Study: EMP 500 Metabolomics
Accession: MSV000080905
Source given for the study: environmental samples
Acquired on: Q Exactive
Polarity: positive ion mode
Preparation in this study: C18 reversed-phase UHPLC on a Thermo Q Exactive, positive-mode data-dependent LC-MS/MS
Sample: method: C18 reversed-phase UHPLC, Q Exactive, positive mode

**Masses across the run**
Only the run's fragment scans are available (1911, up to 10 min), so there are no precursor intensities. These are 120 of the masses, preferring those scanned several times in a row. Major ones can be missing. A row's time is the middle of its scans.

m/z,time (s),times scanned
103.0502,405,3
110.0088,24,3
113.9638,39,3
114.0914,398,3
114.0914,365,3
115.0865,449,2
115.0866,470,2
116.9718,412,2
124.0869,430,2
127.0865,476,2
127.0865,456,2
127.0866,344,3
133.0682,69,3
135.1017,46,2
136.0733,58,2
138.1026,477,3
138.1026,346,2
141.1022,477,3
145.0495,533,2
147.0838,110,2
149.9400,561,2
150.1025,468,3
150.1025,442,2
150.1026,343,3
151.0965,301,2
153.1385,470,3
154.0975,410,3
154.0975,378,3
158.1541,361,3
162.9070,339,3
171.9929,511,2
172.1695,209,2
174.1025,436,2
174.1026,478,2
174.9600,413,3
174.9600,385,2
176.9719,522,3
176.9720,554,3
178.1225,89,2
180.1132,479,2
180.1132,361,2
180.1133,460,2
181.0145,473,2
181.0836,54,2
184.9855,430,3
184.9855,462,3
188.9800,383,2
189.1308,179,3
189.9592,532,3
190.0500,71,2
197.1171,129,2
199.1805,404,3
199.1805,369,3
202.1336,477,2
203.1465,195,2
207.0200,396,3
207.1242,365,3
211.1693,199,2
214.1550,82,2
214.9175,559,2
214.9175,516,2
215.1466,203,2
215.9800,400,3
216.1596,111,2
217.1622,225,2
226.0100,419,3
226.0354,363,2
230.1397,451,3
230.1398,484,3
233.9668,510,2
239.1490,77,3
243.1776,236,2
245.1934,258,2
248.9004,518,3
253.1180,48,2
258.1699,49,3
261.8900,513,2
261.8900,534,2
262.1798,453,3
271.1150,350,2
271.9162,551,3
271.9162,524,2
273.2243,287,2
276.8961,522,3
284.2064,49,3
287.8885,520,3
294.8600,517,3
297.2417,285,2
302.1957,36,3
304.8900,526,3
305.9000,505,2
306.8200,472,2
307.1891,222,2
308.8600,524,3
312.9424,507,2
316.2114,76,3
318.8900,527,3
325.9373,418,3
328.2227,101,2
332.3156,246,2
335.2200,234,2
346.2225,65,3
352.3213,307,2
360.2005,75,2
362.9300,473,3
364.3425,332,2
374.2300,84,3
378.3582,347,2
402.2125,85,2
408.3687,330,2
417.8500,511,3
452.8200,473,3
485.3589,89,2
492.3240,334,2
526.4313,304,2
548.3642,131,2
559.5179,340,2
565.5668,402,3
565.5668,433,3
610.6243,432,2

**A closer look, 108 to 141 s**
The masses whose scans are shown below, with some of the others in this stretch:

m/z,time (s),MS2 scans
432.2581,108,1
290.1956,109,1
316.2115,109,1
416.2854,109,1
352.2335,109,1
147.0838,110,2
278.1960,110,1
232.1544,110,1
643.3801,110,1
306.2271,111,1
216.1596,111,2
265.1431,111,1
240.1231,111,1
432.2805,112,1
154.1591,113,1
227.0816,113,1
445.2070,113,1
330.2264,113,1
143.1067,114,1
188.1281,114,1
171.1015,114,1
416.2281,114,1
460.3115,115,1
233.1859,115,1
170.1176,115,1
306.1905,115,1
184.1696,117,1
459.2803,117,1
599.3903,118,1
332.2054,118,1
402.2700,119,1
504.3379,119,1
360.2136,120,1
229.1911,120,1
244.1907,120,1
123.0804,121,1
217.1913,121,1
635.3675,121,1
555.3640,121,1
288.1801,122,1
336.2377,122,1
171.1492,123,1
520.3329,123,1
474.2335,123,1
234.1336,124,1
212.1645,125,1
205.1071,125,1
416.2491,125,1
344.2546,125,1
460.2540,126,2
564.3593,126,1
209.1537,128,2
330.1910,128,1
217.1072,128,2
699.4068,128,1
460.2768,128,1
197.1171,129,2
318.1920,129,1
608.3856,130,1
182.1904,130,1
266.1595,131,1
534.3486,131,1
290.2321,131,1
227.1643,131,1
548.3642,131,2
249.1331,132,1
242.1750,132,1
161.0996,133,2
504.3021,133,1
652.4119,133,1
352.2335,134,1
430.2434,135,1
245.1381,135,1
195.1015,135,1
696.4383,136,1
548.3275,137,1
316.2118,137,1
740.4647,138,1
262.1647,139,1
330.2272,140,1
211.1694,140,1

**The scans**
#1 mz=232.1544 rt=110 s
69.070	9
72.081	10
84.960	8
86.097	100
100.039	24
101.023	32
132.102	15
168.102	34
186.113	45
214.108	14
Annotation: Ion formula C11H22NO4+; adduct and structure open. Class: Carboxylic acids and derivatives.
Peaks: m/z 69.070 C5H9+ | m/z 72.081 C4H10N+ | m/z 86.097 C5H12N+ | m/z 100.039 C4H6NO2+ | m/z 101.023 C4H5O3+ | m/z 132.102 C6H14NO2+ | m/z 168.102 C9H14NO2+ | m/z 186.113 C9H16NO3+ (C2H6O lost)

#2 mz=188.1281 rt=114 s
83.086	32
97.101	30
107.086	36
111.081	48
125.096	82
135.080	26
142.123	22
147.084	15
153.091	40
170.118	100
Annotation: Tentatively 9-amino-9-oxononanoic acid, NC(=O)CCCCCCCC(=O)O (C9H17NO3, [M+H]+). Class: Fatty Acyls.
Chance of each structure for C9H17NO3 [M+H]+: 9-amino-9-oxononanoic acid, NC(=O)CCCCCCCC(=O)O (51%) | 8-amino-7-oxononanoic acid, CC(N)C(=O)CCCCCC(=O)O (7%) | 8-amino-2-methyl-8-oxooctanoic acid, CC(CCCCCC(N)=O)C(=O)O (5%) | not listed (37%)
Peaks: m/z 83.086 C6H11+ | m/z 97.101 C7H13+ (C2H5NO3 lost) | m/z 107.086 C8H11+ | m/z 111.081 C7H11O+ (C2H7NO2 lost) | m/z 125.096 C8H13O+ (CH5NO2 lost) | m/z 135.080 C9H11O+ (2 H2O + NH3 lost) | m/z 142.123 C8H16NO+ (CH2O2 lost) | m/z 153.091 C9H13O2+ (H2O + NH3 lost) | m/z 170.118 C9H16NO2+ (H2O lost)

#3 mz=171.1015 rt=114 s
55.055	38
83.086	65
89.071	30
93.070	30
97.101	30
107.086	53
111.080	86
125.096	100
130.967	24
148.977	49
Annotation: Comes out with scan 2, and the two masses fit one molecule, C9H17NO3, as [M+H]+ there and [M+H-NH3]+ here. That would make the ion C9H15O3+.
Peaks: m/z 55.055 C4H7+ | m/z 83.086 C6H11+ (C3H4O3 lost) | m/z 93.070 C7H9+ (C2H6O3 lost) | m/z 97.101 C7H13+ (C2H2O3 lost) | m/z 107.086 C8H11+ (CH2O2 + H2O lost) | m/z 111.080 C7H11O+ (C2H4O2 lost) | m/z 125.096 C8H13O+ (CH2O2 lost)

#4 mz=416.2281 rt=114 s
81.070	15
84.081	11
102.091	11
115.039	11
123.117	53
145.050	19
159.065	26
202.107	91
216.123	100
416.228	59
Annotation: Likely formula C20H33NO8 ([M+H]+, ion C20H34NO8+).
Chance of each structure for C20H33NO8 [M+H]+: COC(=O)CCC(=O)OCCN1C(C)(C)CC(OC(=O)CCC(=O)O)CC1(C)C (in silico) (17%) | not listed (83%)
Peaks: m/z 81.070 C6H9+ | m/z 84.081 C5H10N+ | m/z 102.091 C5H12NO+ | m/z 115.039 C5H7O3+ | m/z 123.117 C9H15+ | m/z 145.050 C6H9O4+ | m/z 159.065 C7H11O4+ | m/z 202.107 C9H16NO4+ | m/z 216.123 C10H18NO4+ | m/z 416.228 C20H34NO8+ precursor

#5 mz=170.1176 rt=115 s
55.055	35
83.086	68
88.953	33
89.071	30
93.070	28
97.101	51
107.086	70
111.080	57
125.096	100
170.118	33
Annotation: Appears at about the same time as scan 2, and together they fit one molecule, C9H17NO3, as [M+H]+ there and [M+H-H2O]+ here. So this ion is probably C9H16NO2+.
Peaks: m/z 55.055 C4H7+ | m/z 83.086 C6H11+ (C3H5NO2 lost) | m/z 93.070 C7H9+ (C2H7NO2 lost) | m/z 97.101 C7H13+ (C2H3NO2 lost) | m/z 107.086 C8H11+ (CH5NO2 lost) | m/z 111.080 C7H11O+ (C2H5NO lost) | m/z 125.096 C8H13O+ (CH3NO lost) | m/z 170.118 C9H16NO2+ precursor

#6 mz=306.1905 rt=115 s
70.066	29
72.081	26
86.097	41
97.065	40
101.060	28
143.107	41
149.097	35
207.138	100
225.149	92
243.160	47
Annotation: Ion formula C14H28NO6+; adduct and structure open. This ion alone may not settle the call.
Peaks: m/z 70.066 C4H8N+ | m/z 72.081 C4H10N+ | m/z 86.097 C5H12N+ | m/z 97.065 C6H9O+ | m/z 101.060 C5H9O2+ | m/z 143.107 C8H15O2+ | m/z 149.097 C10H13O+ | m/z 207.138 C13H19O2+ | m/z 225.149 C13H21O3+ | m/z 243.160 C13H23O4+ (CH5NO2 lost)

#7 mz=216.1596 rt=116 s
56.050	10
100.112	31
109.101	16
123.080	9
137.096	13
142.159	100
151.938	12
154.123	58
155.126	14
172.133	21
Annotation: Ion formula C11H22NO3+; adduct and structure open.
Peaks: m/z 56.050 C3H6N+ | m/z 100.112 C6H14N+ | m/z 109.101 C8H13+ | m/z 123.080 C8H11O+ | m/z 137.096 C9H13O+ | m/z 142.159 C9H20N+ (C2H2O3 lost) | m/z 154.123 C9H16NO+ (C2H6O2 lost) | m/z 172.133 C9H18NO2+ (C2H4O lost)

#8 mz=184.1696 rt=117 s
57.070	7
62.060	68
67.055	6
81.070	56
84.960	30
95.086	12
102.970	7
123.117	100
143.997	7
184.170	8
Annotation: Ion formula C11H22NO+; adduct and structure open.
Peaks: m/z 57.070 C4H9+ | m/z 62.060 C2H8NO+ | m/z 67.055 C5H7+ | m/z 81.070 C6H9+ | m/z 95.086 C7H11+ (C4H11NO lost) | m/z 123.117 C9H15+ (C2H7NO lost) | m/z 184.170 C11H22NO+ precursor

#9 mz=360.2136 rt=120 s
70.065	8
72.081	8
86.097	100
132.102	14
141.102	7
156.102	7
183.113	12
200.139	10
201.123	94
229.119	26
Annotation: Likely formula C16H29N3O6 ([M+H]+, ion C16H30N3O6+).
Chance of each structure for C16H29N3O6 [M+H]+: Ile-Asp-Ile, CCC(C)C(N)C(=O)NC(CC(=O)O)C(=O)NC(C(=O)O)C(C)CC (13%) | Leu-Asp-Ile, CCC(C)C(NC(=O)C(CC(=O)O)NC(=O)C(N)CC(C)C)C(=O)O (8%) | Ile-Asp-Leu, CCC(C)C(N)C(=O)NC(CC(=O)O)C(=O)NC(CC(C)C)C(=O)O (6%) | Leu-Asp-Leu, CC(C)CC(N)C(=O)NC(CC(=O)O)C(=O)NC(CC(C)C)C(=O)O (6%) | not listed (67%)
Peaks: m/z 70.065 C4H8N+ | m/z 72.081 C4H10N+ | m/z 86.097 C5H12N+ | m/z 132.102 C6H14NO2+ | m/z 141.102 C7H13N2O+ | m/z 156.102 C8H14NO2+ | m/z 183.113 C9H15N2O2+ | m/z 200.139 C9H18N3O2+ | m/z 201.123 C9H17N2O3+ | m/z 229.119 C10H17N2O4+

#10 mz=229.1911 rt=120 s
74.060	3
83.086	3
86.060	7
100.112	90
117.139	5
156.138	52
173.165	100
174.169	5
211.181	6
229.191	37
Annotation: Likely N-[6-(propanoylamino)hexyl]propanamide, CCC(=O)NCCCCCCNC(=O)CC (C12H24N2O2, [M+H]+). Class: Carboxylic acids and derivatives.
Chance of each structure for C12H24N2O2 [M+H]+: N-[6-(propanoylamino)hexyl]propanamide, CCC(=O)NCCCCCCNC(=O)CC (74%) | not listed (26%)
Peaks: m/z 86.060 C4H8NO+ (*CNC(=O)CC) | m/z 100.112 C6H14N+ | m/z 117.139 C6H17N2+ | m/z 156.138 C9H18NO+ (*CCCCCCNC(=O)CC) | m/z 173.165 C9H21N2O+ (*NCCCCCCNC(=O)CC) | m/z 211.181 C12H23N2O+ (H2O lost) | m/z 229.191 C12H25N2O2+ precursor

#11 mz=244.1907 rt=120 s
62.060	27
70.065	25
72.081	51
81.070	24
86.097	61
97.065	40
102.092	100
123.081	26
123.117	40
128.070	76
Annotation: Ion formula C13H26NO3+; adduct and structure open.
Peaks: m/z 62.060 C2H8NO+ | m/z 70.065 C4H8N+ | m/z 72.081 C4H10N+ | m/z 81.070 C6H9+ | m/z 86.097 C5H12N+ | m/z 97.065 C6H9O+ | m/z 102.092 C5H12NO+ | m/z 123.081 C8H11O+ | m/z 123.117 C9H15+ | m/z 128.070 C6H10NO2+

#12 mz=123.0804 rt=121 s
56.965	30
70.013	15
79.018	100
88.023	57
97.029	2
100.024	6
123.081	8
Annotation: Likely formula C8H10O ([M+H]+, ion C8H11O+). Some main peaks are unassigned, so the spectrum may be mixed.

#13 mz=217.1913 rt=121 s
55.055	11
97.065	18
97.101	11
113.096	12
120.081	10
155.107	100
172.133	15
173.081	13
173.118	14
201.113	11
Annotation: Best ion formula, uncertain: C11H25N2O2+. A better scan would help confirm this. Some main peaks are unassigned, so the spectrum may be mixed.

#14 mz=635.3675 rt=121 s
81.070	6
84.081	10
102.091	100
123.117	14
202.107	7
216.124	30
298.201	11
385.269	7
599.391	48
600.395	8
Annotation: Precursor loses HCl to 599.391. By mass alone: 123.117 C9H15+, 84.081 C5H10N+, 81.070 C6H9+.

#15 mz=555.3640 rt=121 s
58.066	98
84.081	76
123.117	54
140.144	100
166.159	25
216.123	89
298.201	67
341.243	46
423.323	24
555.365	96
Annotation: Likely formula C29H50N2O8 ([M+H]+, ion C29H51N2O8+).
Peaks: m/z 58.066 C3H8N+ | m/z 84.081 C5H10N+ | m/z 123.117 C9H15+ | m/z 140.144 C9H18N+ | m/z 166.159 C11H20N+ | m/z 216.123 C10H18NO4+ | m/z 298.201 C16H28NO4+ | m/z 341.243 C18H33N2O4+ | m/z 423.323 C24H43N2O4+ | m/z 555.365 C29H51N2O8+ precursor

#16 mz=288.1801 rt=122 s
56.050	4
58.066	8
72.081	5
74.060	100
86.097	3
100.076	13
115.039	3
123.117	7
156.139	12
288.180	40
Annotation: Likely formula C14H25NO5 ([M+H]+, ion C14H26NO5+).
Chance of each structure for C14H25NO5 [M+H]+: COC(=O)CCC(=O)OC1CC(C)(C)N(O)C(C)(C)C1 (16%) | CC1(C)CC(OC(=O)CCCC(=O)O)CC(C)(C)N1O (in silico) (11%) | CC(CC(=O)O)C(=O)OC1CC(C)(C)N(O)C(C)(C)C1 (4%) | not listed (69%)
Peaks: m/z 58.066 C3H8N+ | m/z 72.081 C4H10N+ | m/z 74.060 C3H8NO+ | m/z 100.076 C5H10NO+ | m/z 123.117 C9H15+ | m/z 156.139 C9H18NO+ | m/z 288.180 C14H26NO5+ precursor

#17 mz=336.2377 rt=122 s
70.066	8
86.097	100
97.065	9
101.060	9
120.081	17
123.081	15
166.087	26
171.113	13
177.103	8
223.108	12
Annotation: Best ion formula, uncertain: C16H34NO6+. This ion alone may not settle the call.
Peaks: m/z 70.066 C4H8N+ | m/z 86.097 C5H12N+ | m/z 97.065 C6H9O+ | m/z 101.060 C5H9O2+ | m/z 120.081 C8H10N+ | m/z 123.081 C8H11O+ | m/z 166.087 C9H12NO2+

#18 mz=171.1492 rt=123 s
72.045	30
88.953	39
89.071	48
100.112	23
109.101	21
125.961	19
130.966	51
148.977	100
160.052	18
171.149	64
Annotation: Best ion formula, uncertain: C9H19N2O+. Some main peaks are unassigned, so the spectrum may be mixed.

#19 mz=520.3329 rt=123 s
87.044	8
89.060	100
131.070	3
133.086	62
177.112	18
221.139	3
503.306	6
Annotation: [M+NH4]+, C22H46O12, OCCOCCOCCOCCOCCOCCOCCOCCOCCOCCOCCO, undecaethylene glycol [level 2]. Class: Organic oxygen compounds > Organooxygen compounds.
Peaks: m/z 87.044 C4H7O2+ | m/z 89.060 C4H9O2+ (*CCOCCO) | m/z 131.070 C6H11O3+ | m/z 133.086 C6H13O3+ (*CCOCCOCCO) | m/z 177.112 C8H17O4+ (*CCOCCOCCOCCO) | m/z 221.139 C10H21O5+ (*CCOCCOCCOCCOCCO) | m/z 503.306 C22H47O12+ (NH3 lost)

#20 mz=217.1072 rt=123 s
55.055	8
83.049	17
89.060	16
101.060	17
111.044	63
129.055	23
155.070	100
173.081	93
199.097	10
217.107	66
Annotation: Ion formula C10H17O5+; adduct and structure open.
Peaks: m/z 55.055 C4H7+ | m/z 83.049 C5H7O+ | m/z 89.060 C4H9O2+ | m/z 101.060 C5H9O2+ | m/z 111.044 C6H7O2+ | m/z 129.055 C6H9O3+ (C4H8O2 lost) | m/z 155.070 C8H11O3+ (C2H6O2 lost) | m/z 173.081 C8H13O4+ (C2H4O lost) | m/z 199.097 C10H15O4+ (H2O lost) | m/z 217.107 C10H17O5+ precursor

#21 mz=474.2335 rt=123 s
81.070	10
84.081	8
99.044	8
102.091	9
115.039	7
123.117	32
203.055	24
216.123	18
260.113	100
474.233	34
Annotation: Best ion formula, uncertain: C22H36NO10+.
Peaks: m/z 81.070 C6H9+ | m/z 84.081 C5H10N+ | m/z 99.044 C5H7O2+ | m/z 102.091 C5H12NO+ | m/z 115.039 C5H7O3+ | m/z 123.117 C9H15+ | m/z 203.055 C8H11O6+ | m/z 216.123 C10H18NO4+ | m/z 260.113 C11H18NO6+ | m/z 474.233 C22H36NO10+ precursor

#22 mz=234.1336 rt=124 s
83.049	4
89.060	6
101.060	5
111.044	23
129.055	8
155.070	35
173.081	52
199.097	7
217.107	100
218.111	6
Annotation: Ion formula C10H20NO5+; adduct and structure open.
Peaks: m/z 89.060 C4H9O2+ | m/z 101.060 C5H9O2+ | m/z 111.044 C6H7O2+ | m/z 129.055 C6H9O3+ | m/z 155.070 C8H11O3+ | m/z 173.081 C8H13O4+ (C2H7NO lost) | m/z 199.097 C10H15O4+ (H2O + NH3 lost) | m/z 217.107 C10H17O5+ (NH3 lost)

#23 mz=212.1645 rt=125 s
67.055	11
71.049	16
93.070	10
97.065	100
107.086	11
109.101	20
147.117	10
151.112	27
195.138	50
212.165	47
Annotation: Ion formula C12H22NO2+; adduct and structure open.
Peaks: m/z 67.055 C5H7+ | m/z 71.049 C4H7O+ | m/z 93.070 C7H9+ | m/z 97.065 C6H9O+ | m/z 107.086 C8H11+ | m/z 109.101 C8H13+ | m/z 147.117 C11H15+ | m/z 151.112 C10H15O+ (C2H7NO lost) | m/z 195.138 C12H19O2+ (NH3 lost) | m/z 212.165 C12H22NO2+ precursor

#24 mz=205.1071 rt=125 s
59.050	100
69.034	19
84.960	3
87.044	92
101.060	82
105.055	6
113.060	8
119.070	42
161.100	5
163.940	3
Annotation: Likely formula C9H16O5 ([M+H]+, ion C9H17O5+).
Chance of each structure for C9H16O5 [M+H]+: [(2R)-4-methoxy-4-oxobutan-2-yl] (3R)-3-hydroxybutanoate, COC(=O)CC(C)OC(=O)CC(C)O (in silico) (11%) | not listed (89%)
Peaks: m/z 59.050 C3H7O+ | m/z 69.034 C4H5O+ | m/z 87.044 C4H7O2+ | m/z 101.060 C5H9O2+ | m/z 105.055 C4H9O3+ | m/z 113.060 C6H9O2+ (C3H8O3 lost) | m/z 119.070 C5H11O3+ (C4H6O2 lost)

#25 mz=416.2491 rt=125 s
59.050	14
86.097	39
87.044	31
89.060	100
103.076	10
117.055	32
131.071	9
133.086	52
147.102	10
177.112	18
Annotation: Best ion formula, uncertain: C17H38NO10+. A better scan would help confirm this.
Peaks: m/z 59.050 C3H7O+ | m/z 87.044 C4H7O2+ | m/z 89.060 C4H9O2+ | m/z 103.076 C5H11O2+ | m/z 117.055 C5H9O3+ | m/z 131.071 C6H11O3+ | m/z 133.086 C6H13O3+ | m/z 147.102 C7H15O3+ | m/z 177.112 C8H17O4+

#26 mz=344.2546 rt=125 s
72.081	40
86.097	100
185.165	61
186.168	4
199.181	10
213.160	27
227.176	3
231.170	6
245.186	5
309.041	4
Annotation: Likely formula C17H33N3O4 ([M+H]+, ion C17H34N3O4+). Class: Polypeptides.
Chance of each structure for C17H33N3O4 [M+H]+: Val-Ile-Ile, CCC(C)C(NC(=O)C(NC(=O)C(N)C(C)C)C(C)CC)C(=O)O (6%) | Val-Ile-Leu, CCC(C)C(NC(=O)C(N)C(C)C)C(=O)NC(CC(C)C)C(=O)O (4%) | Val-Leu-Ile, CCC(C)C(NC(=O)C(CC(C)C)NC(=O)C(N)C(C)C)C(=O)O (3%) | not listed (87%)
Peaks: m/z 72.081 C4H10N+ | m/z 86.097 C5H12N+ | m/z 185.165 C10H21N2O+ | m/z 199.181 C11H23N2O+ | m/z 213.160 C11H21N2O2+ | m/z 231.170 C11H23N2O3+ | m/z 245.186 C12H25N2O3+ (C5H9NO lost)

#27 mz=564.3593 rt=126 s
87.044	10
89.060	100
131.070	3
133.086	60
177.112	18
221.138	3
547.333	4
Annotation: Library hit: dodecaethylene glycol; C24H50O13; [M+NH4]+; OCCOCCOCCOCCOCCOCCOCCOCCOCCOCCOCCOCCO. Class: Organooxygen compounds.
Peaks: m/z 87.044 C4H7O2+ | m/z 89.060 C4H9O2+ (*CCOCCO) | m/z 131.070 C6H11O3+ | m/z 133.086 C6H13O3+ (*CCOCCOCCO) | m/z 177.112 C8H17O4+ (*CCOCCOCCOCCO) | m/z 221.138 C10H21O5+ (*CCOCCOCCOCCOCCO) | m/z 547.333 C24H51O13+ (NH3 lost)

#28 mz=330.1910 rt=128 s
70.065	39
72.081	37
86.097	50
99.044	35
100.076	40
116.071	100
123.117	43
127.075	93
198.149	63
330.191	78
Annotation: Ion formula C16H28NO6+; adduct and structure open.
Peaks: m/z 70.065 C4H8N+ | m/z 72.081 C4H10N+ | m/z 86.097 C5H12N+ | m/z 99.044 C5H7O2+ | m/z 100.076 C5H10NO+ | m/z 116.071 C5H10NO2+ | m/z 123.117 C9H15+ | m/z 127.075 C7H11O2+ | m/z 198.149 C11H20NO2+ | m/z 330.191 C16H28NO6+ precursor

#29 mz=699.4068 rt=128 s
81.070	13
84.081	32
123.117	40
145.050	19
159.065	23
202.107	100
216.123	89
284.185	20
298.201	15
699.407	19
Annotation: Best ion formula, uncertain: C36H55N6O8+. This ion alone may not settle the call.
Peaks: m/z 81.070 C6H9+ | m/z 84.081 C5H10N+ | m/z 123.117 C9H15+ | m/z 145.050 C6H9O4+ | m/z 159.065 C7H11O4+ | m/z 202.107 C9H16NO4+ | m/z 284.185 C15H26NO4+ | m/z 298.201 C16H28NO4+ | m/z 699.407 C36H55N6O8+ precursor

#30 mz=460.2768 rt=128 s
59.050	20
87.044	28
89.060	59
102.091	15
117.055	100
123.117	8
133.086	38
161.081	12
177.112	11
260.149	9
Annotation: Likely COC(=O)COCCOCCOCCOCCOCCOCCOCCOCCO (C19H38O11, [M+NH4]+). Class: Carboxylic acids and derivatives.
Chance of each structure for C19H38O11 [M+NH4]+: COC(=O)COCCOCCOCCOCCOCCOCCOCCOCCO (71%) | O=C(O)CCOCCOCCOCCOCCOCCOCCOCCOCCO (5%) | not listed (24%)
Peaks: m/z 59.050 C3H7O+ | m/z 87.044 C4H7O2+ | m/z 89.060 C4H9O2+ (*CCOCCO) | m/z 117.055 C5H9O3+ | m/z 123.117 C9H15+ | m/z 133.086 C6H13O3+ (*CCOCCOCCO) | m/z 161.081 C7H13O4+ | m/z 177.112 C8H17O4+ (*CCOCCOCCOCCO)

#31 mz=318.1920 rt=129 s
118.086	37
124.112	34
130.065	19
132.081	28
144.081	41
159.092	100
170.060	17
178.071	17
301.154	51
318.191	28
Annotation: Best ion formula, uncertain: C15H28NO6+. A better scan would help confirm this.
Peaks: m/z 170.060 C11H8NO+ | m/z 178.071 C6H12NO5+ | m/z 318.191 C15H28NO6+ precursor

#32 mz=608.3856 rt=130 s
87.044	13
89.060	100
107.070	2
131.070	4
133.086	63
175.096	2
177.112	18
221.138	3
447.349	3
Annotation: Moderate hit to HO-PEG13-OH, OCCOCCOCCOCCOCCOCCOCCOCCOCCOCCOCCOCCOCCO; C26H54O14 as [M+NH4]+. The formula is firmer than the structure.
Peaks: m/z 87.044 C4H7O2+ | m/z 89.060 C4H9O2+ | m/z 133.086 C6H13O3+ | m/z 177.112 C8H17O4+ | m/z 221.138 C10H21O5+

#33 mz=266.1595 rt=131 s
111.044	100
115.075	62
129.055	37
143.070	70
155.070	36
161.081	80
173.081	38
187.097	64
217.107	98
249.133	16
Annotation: Likely formula C11H20O6 ([M+NH4]+, ion C11H24NO6+).
Chance of each structure for C11H20O6 [M+NH4]+: 6-O-[2-(2-hydroxyethoxy)ethyl] 1-O-methyl hexanedioate, COC(=O)CCCCC(=O)OCCOCCO (in silico) (15%) | O=C(O)CCCCCC(=O)OCCOCCO (in silico) (3%) | not listed (82%)
Peaks: m/z 111.044 C6H7O2+ | m/z 115.075 C6H11O2+ | m/z 129.055 C6H9O3+ | m/z 143.070 C7H11O3+ | m/z 155.070 C8H11O3+ | m/z 161.081 C7H13O4+ | m/z 173.081 C8H13O4+ | m/z 187.097 C9H15O4+ | m/z 217.107 C10H17O5+ | m/z 249.133 C11H21O6+ (NH3 lost)

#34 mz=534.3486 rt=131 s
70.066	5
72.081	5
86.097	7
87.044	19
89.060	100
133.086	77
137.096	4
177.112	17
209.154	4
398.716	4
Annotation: Likely formula C23H48O12 ([M+NH4]+, ion C23H52NO12+). Class: Organooxygen compounds.
Peaks: m/z 87.044 C4H7O2+ | m/z 89.060 C4H9O2+ | m/z 133.086 C6H13O3+ | m/z 137.096 C9H13O+ | m/z 177.112 C8H17O4+ | m/z 209.154 C13H21O2+

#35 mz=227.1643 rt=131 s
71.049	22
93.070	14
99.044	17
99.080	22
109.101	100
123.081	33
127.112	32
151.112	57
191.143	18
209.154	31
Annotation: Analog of 7-methylidene-10-oxo-4-propan-2-ylundec-5-enoic acid (C=C(C=CC(CCC(=O)O)C(C)C)CCC(C)=O); mass difference -26.0157, -C2H2. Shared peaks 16, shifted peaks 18. Formula C13H22O3, [M+H]+. The scaffold is a hypothesis.
Peaks: m/z 71.049 C4H7O+ | m/z 93.070 C7H9+ | m/z 99.044 C5H7O2+ | m/z 109.101 C8H13+ | m/z 123.081 C8H11O+ | m/z 127.112 C8H15O+ | m/z 151.112 C10H15O+ (C3H8O2 lost) | m/z 191.143 C13H19O+ (2 H2O lost) | m/z 209.154 C13H21O2+ (H2O lost)

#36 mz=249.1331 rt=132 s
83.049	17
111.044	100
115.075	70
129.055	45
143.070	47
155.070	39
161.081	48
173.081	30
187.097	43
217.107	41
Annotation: Elutes with scan 33, and together they fit one molecule, C11H20O6, as [M+NH4]+ there and [M+H]+ here. So this ion is probably C11H21O6+.
Chance of each structure for C11H20O6 [M+H]+: 6-O-[2-(2-hydroxyethoxy)ethyl] 1-O-methyl hexanedioate, COC(=O)CCCCC(=O)OCCOCCO (in silico) (13%) | O=C(O)CCCCCC(=O)OCCOCCO (in silico) (4%) | not listed (83%)
Peaks: m/z 83.049 C5H7O+ | m/z 111.044 C6H7O2+ | m/z 115.075 C6H11O2+ | m/z 129.055 C6H9O3+ | m/z 143.070 C7H11O3+ | m/z 155.070 C8H11O3+ | m/z 161.081 C7H13O4+ (C4H8O2 lost) | m/z 173.081 C8H13O4+ (C3H8O2 lost) | m/z 187.097 C9H15O4+ (C2H6O2 lost) | m/z 217.107 C10H17O5+ (CH4O lost)

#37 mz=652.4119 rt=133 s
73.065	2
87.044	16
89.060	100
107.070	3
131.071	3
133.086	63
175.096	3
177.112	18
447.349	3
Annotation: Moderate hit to HO-PEG14-OH, OCCOCCOCCOCCOCCOCCOCCOCCOCCOCCOCCOCCOCCOCCO; C28H58O15 as [M+NH4]+. The formula is firmer than the structure.
Peaks: m/z 73.065 C4H9O+ | m/z 87.044 C4H7O2+ | m/z 89.060 C4H9O2+ | m/z 131.071 C6H11O3+ | m/z 133.086 C6H13O3+ | m/z 175.096 C8H15O4+ | m/z 177.112 C8H17O4+

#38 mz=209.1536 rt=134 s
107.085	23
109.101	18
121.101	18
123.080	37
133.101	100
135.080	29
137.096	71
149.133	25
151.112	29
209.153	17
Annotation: Elutes with scan 35, and together they fit one molecule, C13H22O3, as [M+H]+ there and [M+H-H2O]+ here. So this ion is probably C13H21O2+.
Peaks: m/z 107.085 C8H11+ | m/z 109.101 C8H13+ | m/z 121.101 C9H13+ (C4H8O2 lost) | m/z 123.080 C8H11O+ (C5H10O lost) | m/z 133.101 C10H13+ (C3H8O2 lost) | m/z 135.080 C9H11O+ (C4H10O lost) | m/z 137.096 C9H13O+ (C4H8O lost) | m/z 149.133 C11H17+ (C2H4O2 lost) | m/z 151.112 C10H15O+ (C3H6O lost) | m/z 209.153 C13H21O2+ precursor

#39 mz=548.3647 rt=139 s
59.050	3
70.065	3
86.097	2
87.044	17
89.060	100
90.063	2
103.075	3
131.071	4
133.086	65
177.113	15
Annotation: Likely formula C24H50O12 ([M+NH4]+, ion C24H54NO12+). Class: Organooxygen compounds.
Chance of each structure for C24H50O12 [M+NH4]+: CCOCCOCCOCCOCCOCCOCCOCCOCCOCCOCCOCCO (in silico) (13%) | not listed (87%)
Peaks: m/z 87.044 C4H7O2+ | m/z 89.060 C4H9O2+ | m/z 133.086 C6H13O3+ | m/z 177.113 C8H17O4+

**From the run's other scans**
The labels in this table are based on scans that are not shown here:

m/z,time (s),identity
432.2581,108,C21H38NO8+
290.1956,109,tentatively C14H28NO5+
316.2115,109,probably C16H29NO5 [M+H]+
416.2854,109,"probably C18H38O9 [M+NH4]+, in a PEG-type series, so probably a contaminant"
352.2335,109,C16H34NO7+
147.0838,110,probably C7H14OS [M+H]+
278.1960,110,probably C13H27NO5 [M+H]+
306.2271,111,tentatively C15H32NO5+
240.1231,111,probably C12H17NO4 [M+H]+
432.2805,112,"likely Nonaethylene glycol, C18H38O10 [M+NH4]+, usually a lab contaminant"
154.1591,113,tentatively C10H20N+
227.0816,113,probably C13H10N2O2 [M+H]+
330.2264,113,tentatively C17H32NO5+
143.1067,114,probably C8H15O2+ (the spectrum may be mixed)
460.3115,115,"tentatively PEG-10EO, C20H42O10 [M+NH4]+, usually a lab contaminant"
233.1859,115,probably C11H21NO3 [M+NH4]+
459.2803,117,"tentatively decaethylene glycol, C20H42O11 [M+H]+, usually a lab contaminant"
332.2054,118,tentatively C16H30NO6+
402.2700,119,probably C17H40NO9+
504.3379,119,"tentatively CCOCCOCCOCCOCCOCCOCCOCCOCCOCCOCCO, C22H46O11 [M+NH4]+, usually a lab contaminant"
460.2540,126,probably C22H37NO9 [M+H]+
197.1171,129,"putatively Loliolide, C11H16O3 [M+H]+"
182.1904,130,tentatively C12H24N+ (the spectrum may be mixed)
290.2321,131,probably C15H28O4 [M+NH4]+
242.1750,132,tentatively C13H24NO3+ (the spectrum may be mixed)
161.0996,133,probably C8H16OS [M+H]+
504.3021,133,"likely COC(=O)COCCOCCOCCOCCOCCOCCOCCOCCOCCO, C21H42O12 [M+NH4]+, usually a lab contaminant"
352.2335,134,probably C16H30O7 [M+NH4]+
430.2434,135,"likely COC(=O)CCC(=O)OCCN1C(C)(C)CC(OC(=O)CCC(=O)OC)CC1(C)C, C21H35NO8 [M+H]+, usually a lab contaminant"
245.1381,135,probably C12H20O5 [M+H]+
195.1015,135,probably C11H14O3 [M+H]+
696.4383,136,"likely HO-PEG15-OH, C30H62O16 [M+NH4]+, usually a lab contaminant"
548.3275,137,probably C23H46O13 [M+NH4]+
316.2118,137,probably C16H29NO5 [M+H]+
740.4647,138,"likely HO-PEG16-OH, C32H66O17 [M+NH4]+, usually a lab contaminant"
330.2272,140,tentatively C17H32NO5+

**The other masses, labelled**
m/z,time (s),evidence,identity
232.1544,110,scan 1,C11H22NO4+
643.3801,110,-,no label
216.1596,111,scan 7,C11H22NO3+
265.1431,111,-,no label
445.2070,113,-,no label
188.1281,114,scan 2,"tentatively 9-amino-9-oxononanoic acid, C9H17NO3 [M+H]+"
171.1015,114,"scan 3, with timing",probably [M+H-NH3]+ of the molecule that gives 188.1281 (tentatively 9-amino-9-oxononanoic acid)
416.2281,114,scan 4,probably C20H33NO8 [M+H]+
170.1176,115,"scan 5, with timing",probably [M+H-H2O]+ of the molecule that gives 188.1281 (tentatively 9-amino-9-oxononanoic acid)
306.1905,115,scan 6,probably C14H28NO6+
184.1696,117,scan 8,C11H22NO+
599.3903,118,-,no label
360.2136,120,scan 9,probably C16H29N3O6 [M+H]+
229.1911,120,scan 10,"likely N-[6-(propanoylamino)hexyl]propanamide, C12H24N2O2 [M+H]+"
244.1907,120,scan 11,C13H26NO3+
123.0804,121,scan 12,probably C8H10O [M+H]+ (the spectrum may be mixed)
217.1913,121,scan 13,tentatively C11H25N2O2+ (the spectrum may be mixed)
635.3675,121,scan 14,no label
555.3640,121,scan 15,probably C29H50N2O8 [M+H]+
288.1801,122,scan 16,probably C14H25NO5 [M+H]+
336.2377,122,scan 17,tentatively C16H34NO6+
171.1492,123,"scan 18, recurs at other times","tentatively C9H19N2O+ (the spectrum may be mixed) (perhaps background, or a peak's tail)"
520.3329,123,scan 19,"putatively undecaethylene glycol, C22H46O12 [M+NH4]+, usually a lab contaminant"
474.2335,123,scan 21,tentatively C22H36NO10+
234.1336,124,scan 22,C10H20NO5+
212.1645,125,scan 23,C12H22NO2+
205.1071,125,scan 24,probably C9H16O5 [M+H]+
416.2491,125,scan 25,tentatively C17H38NO10+
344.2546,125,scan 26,probably C17H33N3O4 [M+H]+
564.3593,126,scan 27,"putatively dodecaethylene glycol, C24H50O13 [M+NH4]+, usually a lab contaminant"
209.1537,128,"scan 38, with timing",probably [M+H-H2O]+ of the molecule that gives 227.1643 (C13H22O3)
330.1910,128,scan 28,C16H28NO6+
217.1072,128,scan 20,C10H17O5+
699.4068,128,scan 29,tentatively C36H55N6O8+
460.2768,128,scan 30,"likely COC(=O)COCCOCCOCCOCCOCCOCCOCCOCCO, C19H38O11 [M+NH4]+, usually a lab contaminant"
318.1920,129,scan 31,tentatively C15H28NO6+
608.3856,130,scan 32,"tentatively HO-PEG13-OH or an isomer, C26H54O14 [M+NH4]+, usually a lab contaminant"
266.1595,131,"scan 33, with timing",probably [M+NH4]+ of the molecule that gives 249.1331 (C11H20O6)
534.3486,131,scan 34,probably C23H48O12 [M+NH4]+
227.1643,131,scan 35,probably C13H22O3 [M+H]+
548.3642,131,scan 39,"probably C24H50O12 [M+NH4]+, in a PEG-type series, so probably a contaminant"
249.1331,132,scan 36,probably C11H20O6 [M+H]+
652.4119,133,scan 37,"tentatively HO-PEG14-OH or an isomer, C28H58O15 [M+NH4]+, usually a lab contaminant"
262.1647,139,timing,probably [M+NH4]+ of the molecule that gives 245.1381 (C12H20O5)
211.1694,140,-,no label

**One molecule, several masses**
- At 114 s, 3 masses probably come from one molecule, tentatively 9-amino-9-oxononanoic acid (C9H17NO3): 188.1281 [M+H]+, 170.1176 [M+H-H2O]+ and 171.1015 [M+H-NH3]+.
- At 131 s, 2 masses probably come from one molecule, C13H22O3: 227.1643 [M+H]+ and 209.1537 [M+H-H2O]+.
- At 132 s, 2 masses probably come from one molecule, C11H20O6: 249.1331 [M+H]+ and 266.1595 [M+NH4]+.
- At 135 s, 2 masses probably come from one molecule, C12H20O5: 245.1381 [M+H]+ and 262.1647 [M+NH4]+.